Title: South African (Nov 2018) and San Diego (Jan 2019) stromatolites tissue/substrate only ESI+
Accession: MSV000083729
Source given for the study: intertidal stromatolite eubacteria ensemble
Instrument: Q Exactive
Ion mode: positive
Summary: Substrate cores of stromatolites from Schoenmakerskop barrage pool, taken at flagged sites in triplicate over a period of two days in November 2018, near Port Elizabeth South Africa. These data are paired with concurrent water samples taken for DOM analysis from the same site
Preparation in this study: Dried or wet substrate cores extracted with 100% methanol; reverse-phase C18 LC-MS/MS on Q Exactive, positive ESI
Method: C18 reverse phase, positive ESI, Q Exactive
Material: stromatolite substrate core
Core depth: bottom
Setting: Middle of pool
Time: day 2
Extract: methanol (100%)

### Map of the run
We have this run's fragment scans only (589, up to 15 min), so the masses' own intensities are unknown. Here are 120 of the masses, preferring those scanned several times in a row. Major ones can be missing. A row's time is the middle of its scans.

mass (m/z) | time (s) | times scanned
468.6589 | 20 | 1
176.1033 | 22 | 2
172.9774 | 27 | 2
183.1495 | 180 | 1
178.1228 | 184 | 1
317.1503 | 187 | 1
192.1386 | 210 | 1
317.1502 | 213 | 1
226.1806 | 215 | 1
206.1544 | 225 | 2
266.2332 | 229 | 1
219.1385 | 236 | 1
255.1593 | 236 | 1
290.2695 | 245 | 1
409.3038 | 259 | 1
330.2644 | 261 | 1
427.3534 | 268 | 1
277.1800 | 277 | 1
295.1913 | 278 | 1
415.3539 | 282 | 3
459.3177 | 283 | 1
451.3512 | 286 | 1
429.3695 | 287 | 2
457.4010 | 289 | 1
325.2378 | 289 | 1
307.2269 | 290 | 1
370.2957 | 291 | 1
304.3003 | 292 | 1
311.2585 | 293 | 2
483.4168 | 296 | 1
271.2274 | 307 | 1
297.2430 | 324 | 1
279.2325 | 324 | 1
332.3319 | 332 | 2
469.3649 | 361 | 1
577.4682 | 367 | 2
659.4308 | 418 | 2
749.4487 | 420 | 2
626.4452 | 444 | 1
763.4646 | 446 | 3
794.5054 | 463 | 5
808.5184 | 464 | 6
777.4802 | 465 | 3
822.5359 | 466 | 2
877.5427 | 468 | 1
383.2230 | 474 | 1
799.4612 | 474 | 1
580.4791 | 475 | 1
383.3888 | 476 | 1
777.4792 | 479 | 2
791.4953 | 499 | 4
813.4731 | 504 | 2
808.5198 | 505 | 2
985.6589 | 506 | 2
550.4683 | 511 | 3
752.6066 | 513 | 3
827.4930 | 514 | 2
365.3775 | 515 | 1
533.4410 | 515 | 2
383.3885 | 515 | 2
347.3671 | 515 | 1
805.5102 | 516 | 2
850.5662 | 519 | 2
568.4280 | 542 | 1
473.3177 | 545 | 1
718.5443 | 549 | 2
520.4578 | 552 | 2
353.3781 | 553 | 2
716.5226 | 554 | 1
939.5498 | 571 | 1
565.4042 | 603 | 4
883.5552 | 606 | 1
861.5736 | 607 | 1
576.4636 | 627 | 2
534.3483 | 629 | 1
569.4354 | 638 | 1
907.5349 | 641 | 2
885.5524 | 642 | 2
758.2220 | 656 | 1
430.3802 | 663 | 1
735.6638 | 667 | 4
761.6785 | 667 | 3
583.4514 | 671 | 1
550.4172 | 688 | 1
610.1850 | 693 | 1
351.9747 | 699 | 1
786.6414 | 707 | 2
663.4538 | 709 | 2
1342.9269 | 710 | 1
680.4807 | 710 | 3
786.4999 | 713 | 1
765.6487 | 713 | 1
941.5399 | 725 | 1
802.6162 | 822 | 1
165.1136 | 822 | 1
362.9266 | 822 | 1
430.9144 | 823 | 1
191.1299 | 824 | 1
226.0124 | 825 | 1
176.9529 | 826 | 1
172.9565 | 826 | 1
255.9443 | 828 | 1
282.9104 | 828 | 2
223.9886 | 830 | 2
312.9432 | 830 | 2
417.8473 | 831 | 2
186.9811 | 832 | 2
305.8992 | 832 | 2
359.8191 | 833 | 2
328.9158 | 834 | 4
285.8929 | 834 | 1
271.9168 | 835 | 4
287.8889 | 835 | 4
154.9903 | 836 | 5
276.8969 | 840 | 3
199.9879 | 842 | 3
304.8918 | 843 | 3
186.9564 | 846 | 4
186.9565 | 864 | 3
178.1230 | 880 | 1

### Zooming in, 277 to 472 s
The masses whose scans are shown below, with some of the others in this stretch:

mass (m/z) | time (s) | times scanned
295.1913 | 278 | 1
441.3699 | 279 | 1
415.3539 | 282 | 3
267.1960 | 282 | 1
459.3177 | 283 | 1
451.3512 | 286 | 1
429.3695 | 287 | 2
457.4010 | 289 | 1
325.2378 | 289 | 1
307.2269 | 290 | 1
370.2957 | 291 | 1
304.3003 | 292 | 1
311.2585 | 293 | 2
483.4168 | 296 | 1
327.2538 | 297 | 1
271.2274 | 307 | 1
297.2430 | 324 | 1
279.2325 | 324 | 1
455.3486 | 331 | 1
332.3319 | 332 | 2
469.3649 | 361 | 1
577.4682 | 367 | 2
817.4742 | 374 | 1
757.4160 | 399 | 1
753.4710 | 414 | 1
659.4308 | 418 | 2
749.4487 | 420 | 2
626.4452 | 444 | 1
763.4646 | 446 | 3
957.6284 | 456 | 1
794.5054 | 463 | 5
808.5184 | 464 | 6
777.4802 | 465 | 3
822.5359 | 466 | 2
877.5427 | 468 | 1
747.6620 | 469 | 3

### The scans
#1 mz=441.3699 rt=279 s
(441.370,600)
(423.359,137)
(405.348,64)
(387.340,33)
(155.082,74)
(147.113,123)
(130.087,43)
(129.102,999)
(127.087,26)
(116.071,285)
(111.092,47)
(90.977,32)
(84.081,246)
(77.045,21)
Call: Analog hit: 3-hydroxytetradecanoyl lysine | CCCCCCCCCCCC(O)CC(=O)NC(CCCCN)C(=O)O | [M+H]+ | delta +68.0626 | +C5H8. So [M+H]+ of C25H48N2O4. The scaffold is a hypothesis.
Assigned peaks: 84.081: C5H10N+; 111.092: C6H11N2+; 127.087: C6H11N2O+; 129.102: C6H13N2O+; 130.087: C6H12NO2+; 147.113: C6H15N2O2+; 155.082: C7H11N2O2+; 405.348: C25H45N2O2+ loss of 2 H2O; 423.359: C25H47N2O3+ loss of H2O; 441.370: C25H49N2O4+ (precursor)

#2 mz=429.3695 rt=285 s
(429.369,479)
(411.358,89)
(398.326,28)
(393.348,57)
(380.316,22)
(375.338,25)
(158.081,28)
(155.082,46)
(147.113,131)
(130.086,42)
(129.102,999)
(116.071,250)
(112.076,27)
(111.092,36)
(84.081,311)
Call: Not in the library, but it fragments like 3-hydroxylauroyl lysine (CCCCCCCCCC(O)CC(=O)NC(CCCCN)C(=O)O) offset by +84.0939 = +C6H12. Formula C24H48N2O4, [M+H]+. Most simply C6H12 more (longer chain), position undetermined. The formula is firmer than the structure.
Assigned peaks: 84.081: C5H10N+; 111.092: C6H11N2+; 112.076: C6H10NO+; 129.102: C6H13N2O+; 130.086: C6H12NO2+; 147.113: C6H15N2O2+; 155.082: C7H11N2O2+; 375.338: C24H43N2O+ loss of 3 H2O; 393.348: C24H45N2O2+ loss of 2 H2O; 411.358: C24H47N2O3+ loss of H2O; 429.369: C24H49N2O4+ (precursor)

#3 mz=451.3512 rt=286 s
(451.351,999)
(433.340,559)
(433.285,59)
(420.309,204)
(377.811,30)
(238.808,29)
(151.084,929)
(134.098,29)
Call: Elutes with scan 2, and the two masses fit one molecule, C24H48N2O4, as [M+H]+ there and [M+Na]+ here. That would make the ion C24H48N2NaO4+.
Assigned peaks: 151.084: C6H12N2NaO+; 420.309: C23H43NNaO4+ loss of CH5N; 433.340: C24H46N2NaO3+ loss of H2O; 451.351: C24H48N2NaO4+ (precursor)

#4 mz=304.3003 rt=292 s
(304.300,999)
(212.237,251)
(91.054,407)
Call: [M]+ of C21H38N: Benzododecinium, CCCCCCCCCCCC[N+](C)(C)Cc1ccccc1, or an isomer much like it. (p = 0.97). Likely class: Benzene and substituted derivatives.
Assigned peaks: 91.054: C7H7+; 212.237: C14H30N+ loss of C7H8; 304.300: C21H38N+ (precursor)

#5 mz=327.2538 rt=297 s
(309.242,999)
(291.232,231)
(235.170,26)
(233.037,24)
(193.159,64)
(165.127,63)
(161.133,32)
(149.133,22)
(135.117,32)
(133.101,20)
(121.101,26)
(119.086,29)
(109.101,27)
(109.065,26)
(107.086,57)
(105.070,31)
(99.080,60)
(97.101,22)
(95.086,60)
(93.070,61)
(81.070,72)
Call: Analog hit: FA 18:2;O | [M+H]+ | delta +30.0106 | +CH2O. So [M+H]+ of C19H34O4. The link is tentative.
Assigned peaks: 81.070: C6H9+; 93.070: C7H9+; 95.086: C7H11+; 97.101: C7H13+; 99.080: C6H11O+; 105.070: C8H9+; 107.086: C8H11+; 109.065: C7H9O+; 109.101: C8H13+; 119.086: C9H11+; 121.101: C9H13+; 133.101: C10H13+; 135.117: C10H15+; 149.133: C11H17+; 161.133: C12H17+; 165.127: C11H17O+; 193.159: C13H21O+; 291.232: C19H31O2+ loss of 2 H2O; 309.242: C19H33O3+ loss of H2O

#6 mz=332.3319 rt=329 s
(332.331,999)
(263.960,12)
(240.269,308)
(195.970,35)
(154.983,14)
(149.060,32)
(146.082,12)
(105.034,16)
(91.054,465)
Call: [M]+ of C23H42N: Benzyl-dimethyl-tetradecylammonium, CCCCCCCCCCCCCC[N+](C)(C)Cc1ccccc1, or an isomer much like it. (p = 0.99). Likely class: Benzene and substituted derivatives.
Assigned peaks: 91.054: C7H7+; 240.269: C16H34N+ loss of C7H8; 332.331: C23H42N+ (precursor)

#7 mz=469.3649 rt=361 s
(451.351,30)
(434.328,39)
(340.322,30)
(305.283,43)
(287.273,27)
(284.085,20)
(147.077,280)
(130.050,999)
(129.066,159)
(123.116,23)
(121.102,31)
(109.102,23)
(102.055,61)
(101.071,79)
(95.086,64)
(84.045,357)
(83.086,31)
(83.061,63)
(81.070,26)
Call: Likely formula C26H48N2O5 ([M+H]+, ion C26H49N2O5+). (p = 0.90). Likely class: Carboxylic acids and derivatives.
Possible structures for C26H48N2O5 [M+H]+ (probability): CC(=O)CCCCCCCCCCCCCCCCCCC(=O)NC(CCC(N)=O)C(=O)O (in silico), p=0.17; none of these, p=0.83
Assigned peaks: 83.061: C4H7N2+; 84.045: C4H6NO+; 95.086: C7H11+; 101.071: C4H9N2O+; 102.055: C4H8NO2+; 129.066: C5H9N2O2+; 130.050: C5H8NO3+; 147.077: C5H11N2O3+; 305.283: C21H37O+

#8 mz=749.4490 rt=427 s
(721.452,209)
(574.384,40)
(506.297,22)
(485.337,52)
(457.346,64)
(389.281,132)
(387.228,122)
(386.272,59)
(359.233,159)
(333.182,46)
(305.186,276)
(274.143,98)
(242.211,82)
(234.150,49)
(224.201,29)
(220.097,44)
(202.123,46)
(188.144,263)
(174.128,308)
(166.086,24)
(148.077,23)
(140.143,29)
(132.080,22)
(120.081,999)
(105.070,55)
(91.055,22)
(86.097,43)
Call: Likely formula C42H60N4O8 ([M+H]+, ion C42H61N4O8+). (p = 0.93). Likely class: Peptidomimetics.
Assigned peaks: 86.097: C5H12N+; 105.070: C8H9+; 120.081: C8H10N+; 174.128: C12H16N+; 188.144: C13H18N+; 202.123: C13H16NO+; 220.097: C12H14NO3+; 242.211: C14H28NO2+; 274.143: C16H20NO3+; 305.186: C17H25N2O3+; 333.182: C18H25N2O4+; 359.233: C21H31N2O3+; 387.228: C22H31N2O4+; 389.281: C23H37N2O3+; 457.346: C33H45O+; 485.337: C29H45N2O4+; 574.384: C32H52N3O6+; 721.452: C41H61N4O7+ loss of CO

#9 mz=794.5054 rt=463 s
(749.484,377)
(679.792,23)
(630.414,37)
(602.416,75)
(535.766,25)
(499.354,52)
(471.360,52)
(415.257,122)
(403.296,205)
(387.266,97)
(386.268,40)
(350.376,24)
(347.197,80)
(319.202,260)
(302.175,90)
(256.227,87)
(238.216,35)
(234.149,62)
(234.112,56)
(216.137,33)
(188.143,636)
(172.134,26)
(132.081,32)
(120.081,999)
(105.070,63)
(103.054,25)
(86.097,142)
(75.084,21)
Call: Likely formula C44H64N4O8 ([M+NH4]+, ion C44H68N5O8+). (p = 0.76).
Assigned peaks: 86.097: C5H12N+; 105.070: C8H9+; 120.081: C8H10N+; 188.143: C13H18N+; 234.112: C13H16NO3+; 234.149: C14H20NO2+; 256.227: C15H30NO2+; 302.175: C18H24NO3+; 319.202: C18H27N2O3+; 347.197: C19H27N2O4+; 386.268: C24H36NO3+; 387.266: C23H35N2O3+; 403.296: C24H39N2O3+; 499.354: C30H47N2O4+; 602.416: C34H56N3O6+; 749.484: C43H65N4O7+ loss of CH3NO

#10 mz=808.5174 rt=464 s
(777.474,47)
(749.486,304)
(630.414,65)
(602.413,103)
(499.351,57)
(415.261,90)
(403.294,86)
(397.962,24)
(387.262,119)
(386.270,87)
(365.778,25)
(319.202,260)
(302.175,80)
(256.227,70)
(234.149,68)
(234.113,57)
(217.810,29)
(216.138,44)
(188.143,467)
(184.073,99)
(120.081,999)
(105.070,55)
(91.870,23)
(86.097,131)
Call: A weak lead: PS 38:6, C44H74NO10P, [M+H]+. A better scan would help confirm this. (p = 0.59).
Assigned peaks: 86.097: C5H12N+; 105.070: C8H9+; 120.081: C8H10N+; 184.073: C5H15NO4P+; 188.143: C13H18N+; 216.138: C14H18NO+; 234.113: C13H16NO3+; 234.149: C14H20NO2+; 256.227: C15H30NO2+; 302.175: C18H24NO3+; 319.202: C16H32O4P+; 386.270: C24H36NO3+; 415.261: C22H40O5P+; 630.414: C33H61NO8P+

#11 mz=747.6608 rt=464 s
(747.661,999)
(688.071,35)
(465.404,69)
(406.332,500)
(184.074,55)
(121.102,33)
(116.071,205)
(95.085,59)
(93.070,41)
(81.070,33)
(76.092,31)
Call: Low-mass fragments fit 121.102 C9H13+, 116.071 C5H10NO2+, 95.085 C7H11+, 93.070 C7H9+, 81.070 C6H9+. Formula candidates: C46H87N2O5+, score 0.47. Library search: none.

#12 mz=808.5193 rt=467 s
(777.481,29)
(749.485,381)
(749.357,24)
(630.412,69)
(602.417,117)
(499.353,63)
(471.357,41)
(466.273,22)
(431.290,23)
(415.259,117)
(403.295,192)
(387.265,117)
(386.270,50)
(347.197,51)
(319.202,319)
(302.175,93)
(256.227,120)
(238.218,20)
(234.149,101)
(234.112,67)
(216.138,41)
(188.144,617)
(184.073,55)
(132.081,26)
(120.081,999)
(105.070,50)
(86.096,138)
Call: Low-mass fragments fit 120.081 C8H10N+, 105.070 C8H9+, 86.096 C5H12N+. Formula: undetermined. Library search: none.

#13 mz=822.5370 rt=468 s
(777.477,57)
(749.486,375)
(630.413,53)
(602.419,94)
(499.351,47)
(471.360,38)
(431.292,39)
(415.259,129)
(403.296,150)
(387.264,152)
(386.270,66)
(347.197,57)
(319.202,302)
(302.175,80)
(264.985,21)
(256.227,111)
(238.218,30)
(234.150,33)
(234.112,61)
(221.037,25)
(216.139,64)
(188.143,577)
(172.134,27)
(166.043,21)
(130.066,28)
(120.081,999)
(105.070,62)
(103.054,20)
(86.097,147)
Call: Low-mass fragments fit 120.081 C8H10N+, 105.070 C8H9+, 86.097 C5H12N+. Formula: undetermined. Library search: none.

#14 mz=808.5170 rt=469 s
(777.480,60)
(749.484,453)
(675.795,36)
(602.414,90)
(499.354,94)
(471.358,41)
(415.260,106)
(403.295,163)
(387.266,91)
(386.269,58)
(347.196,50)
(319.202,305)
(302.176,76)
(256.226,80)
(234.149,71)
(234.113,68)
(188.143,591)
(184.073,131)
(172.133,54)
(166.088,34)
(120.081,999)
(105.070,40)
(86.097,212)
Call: Low-mass fragments fit 120.081 C8H10N+, 86.097 C5H12N+. Formula: undetermined. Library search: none.

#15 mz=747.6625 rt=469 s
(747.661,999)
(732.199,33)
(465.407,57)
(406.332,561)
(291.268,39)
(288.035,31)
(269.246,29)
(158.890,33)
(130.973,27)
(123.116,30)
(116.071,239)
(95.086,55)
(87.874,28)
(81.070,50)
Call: Low-mass fragments fit 123.116 C9H15+, 116.071 C5H10NO2+, 95.086 C7H11+, 81.070 C6H9+. Formula candidates: C46H87N2O5+, score 0.35. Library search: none.

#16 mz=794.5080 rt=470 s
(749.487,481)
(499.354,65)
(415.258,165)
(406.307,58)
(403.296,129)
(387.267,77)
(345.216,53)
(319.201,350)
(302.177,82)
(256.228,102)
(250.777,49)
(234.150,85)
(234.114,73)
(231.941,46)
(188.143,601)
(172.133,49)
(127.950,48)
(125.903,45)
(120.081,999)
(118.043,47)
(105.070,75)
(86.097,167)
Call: Likely formula C44H64N4O8 ([M+NH4]+, ion C44H68N5O8+). (p = 0.75).
Assigned peaks: 86.097: C5H12N+; 105.070: C8H9+; 120.081: C8H10N+; 172.133: C9H18NO2+; 188.143: C13H18N+; 234.150: C14H20NO2+; 256.228: C15H30NO2+; 319.201: C18H27N2O3+; 345.216: C20H29N2O3+; 403.296: C24H39N2O3+; 406.307: C23H40N3O3+; 415.258: C24H35N2O4+; 499.354: C30H47N2O4+; 749.487: C43H65N4O7+ loss of CH3NO

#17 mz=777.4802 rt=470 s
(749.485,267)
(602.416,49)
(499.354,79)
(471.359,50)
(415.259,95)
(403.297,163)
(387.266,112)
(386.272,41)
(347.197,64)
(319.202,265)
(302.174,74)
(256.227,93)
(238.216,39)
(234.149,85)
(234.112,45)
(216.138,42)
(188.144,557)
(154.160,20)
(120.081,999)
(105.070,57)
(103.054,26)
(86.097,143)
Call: Elutes with scan 9, and together they fit one molecule, C44H64N4O8, as [M+NH4]+ there and [M+H]+ here. The ion is then C44H65N4O8+.
Assigned peaks: 86.097: C5H12N+; 105.070: C8H9+; 120.081: C8H10N+; 188.144: C13H18N+; 216.138: C14H18NO+; 234.112: C13H16NO3+; 234.149: C14H20NO2+; 256.227: C15H30NO2+; 302.174: C18H24NO3+; 319.202: C18H27N2O3+; 347.197: C19H27N2O4+; 387.266: C23H35N2O3+; 403.297: C24H39N2O3+; 415.259: C24H35N2O4+; 471.359: C29H47N2O3+; 499.354: C30H47N2O4+; 602.416: C34H56N3O6+; 749.485: C43H65N4O7+ loss of CO

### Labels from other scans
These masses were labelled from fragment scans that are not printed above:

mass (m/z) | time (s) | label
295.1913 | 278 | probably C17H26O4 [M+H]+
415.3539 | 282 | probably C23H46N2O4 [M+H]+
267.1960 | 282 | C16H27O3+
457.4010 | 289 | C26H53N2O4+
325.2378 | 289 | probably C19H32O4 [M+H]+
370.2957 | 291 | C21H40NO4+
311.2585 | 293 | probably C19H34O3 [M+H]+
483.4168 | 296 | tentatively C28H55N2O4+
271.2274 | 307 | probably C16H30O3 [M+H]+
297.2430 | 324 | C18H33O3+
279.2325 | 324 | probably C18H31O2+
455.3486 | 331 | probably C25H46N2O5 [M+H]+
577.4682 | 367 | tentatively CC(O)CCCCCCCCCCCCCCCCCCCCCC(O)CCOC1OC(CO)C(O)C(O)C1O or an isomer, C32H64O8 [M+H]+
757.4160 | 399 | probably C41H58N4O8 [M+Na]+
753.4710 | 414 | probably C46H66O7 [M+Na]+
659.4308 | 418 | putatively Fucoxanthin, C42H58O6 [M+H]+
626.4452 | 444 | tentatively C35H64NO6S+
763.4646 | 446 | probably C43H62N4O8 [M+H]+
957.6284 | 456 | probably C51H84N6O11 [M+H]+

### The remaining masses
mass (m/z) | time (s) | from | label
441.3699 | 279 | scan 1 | probably C25H48N2O4 [M+H]+
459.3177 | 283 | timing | probably [M+2Na-H]+ of the molecule that gives 415.3539 (C23H46N2O4)
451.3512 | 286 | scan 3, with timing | probably [M+Na]+ of the molecule that gives 429.3695 (C24H48N2O4)
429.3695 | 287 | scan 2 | probably C24H48N2O4 [M+H]+
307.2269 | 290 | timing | probably [M+H-H2O]+ of the molecule that gives 325.2378 (C19H32O4)
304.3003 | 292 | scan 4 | Benzododecinium or an isomer, C21H38N [M]+, usually a lab contaminant
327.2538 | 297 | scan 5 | probably C19H34O4 [M+H]+
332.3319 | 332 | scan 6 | Benzyl-dimethyl-tetradecylammonium or an isomer, C23H42N [M]+, usually a lab contaminant
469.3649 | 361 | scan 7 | probably C26H48N2O5 [M+H]+
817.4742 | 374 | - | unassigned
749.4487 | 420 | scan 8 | probably C42H60N4O8 [M+H]+
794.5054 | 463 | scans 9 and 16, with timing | probably [M+NH4]+ of the molecule that gives 777.4802 (C44H64N4O8)
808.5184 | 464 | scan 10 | tentatively PS 38:6, C44H74NO10P [M+H]+
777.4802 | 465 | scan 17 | probably C44H64N4O8 [M+H]+
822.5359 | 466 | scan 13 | unassigned
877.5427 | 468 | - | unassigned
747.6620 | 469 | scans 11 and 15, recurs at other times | unassigned (perhaps background, or a peak's tail)

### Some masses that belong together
- At 282 s, 2 masses probably come from one molecule, C23H46N2O4: 415.3539 [M+H]+ and 459.3177 [M+2Na-H]+.
- At 287 s, 2 masses probably come from one molecule, C24H48N2O4: 429.3695 [M+H]+ and 451.3512 [M+Na]+.
- At 289 s, 2 masses probably come from one molecule, C19H32O4: 325.2378 [M+H]+ and 307.2269 [M+H-H2O]+.
- At 465 s, 2 masses probably come from one molecule, C44H64N4O8: 777.4802 [M+H]+ and 794.5054 [M+NH4]+.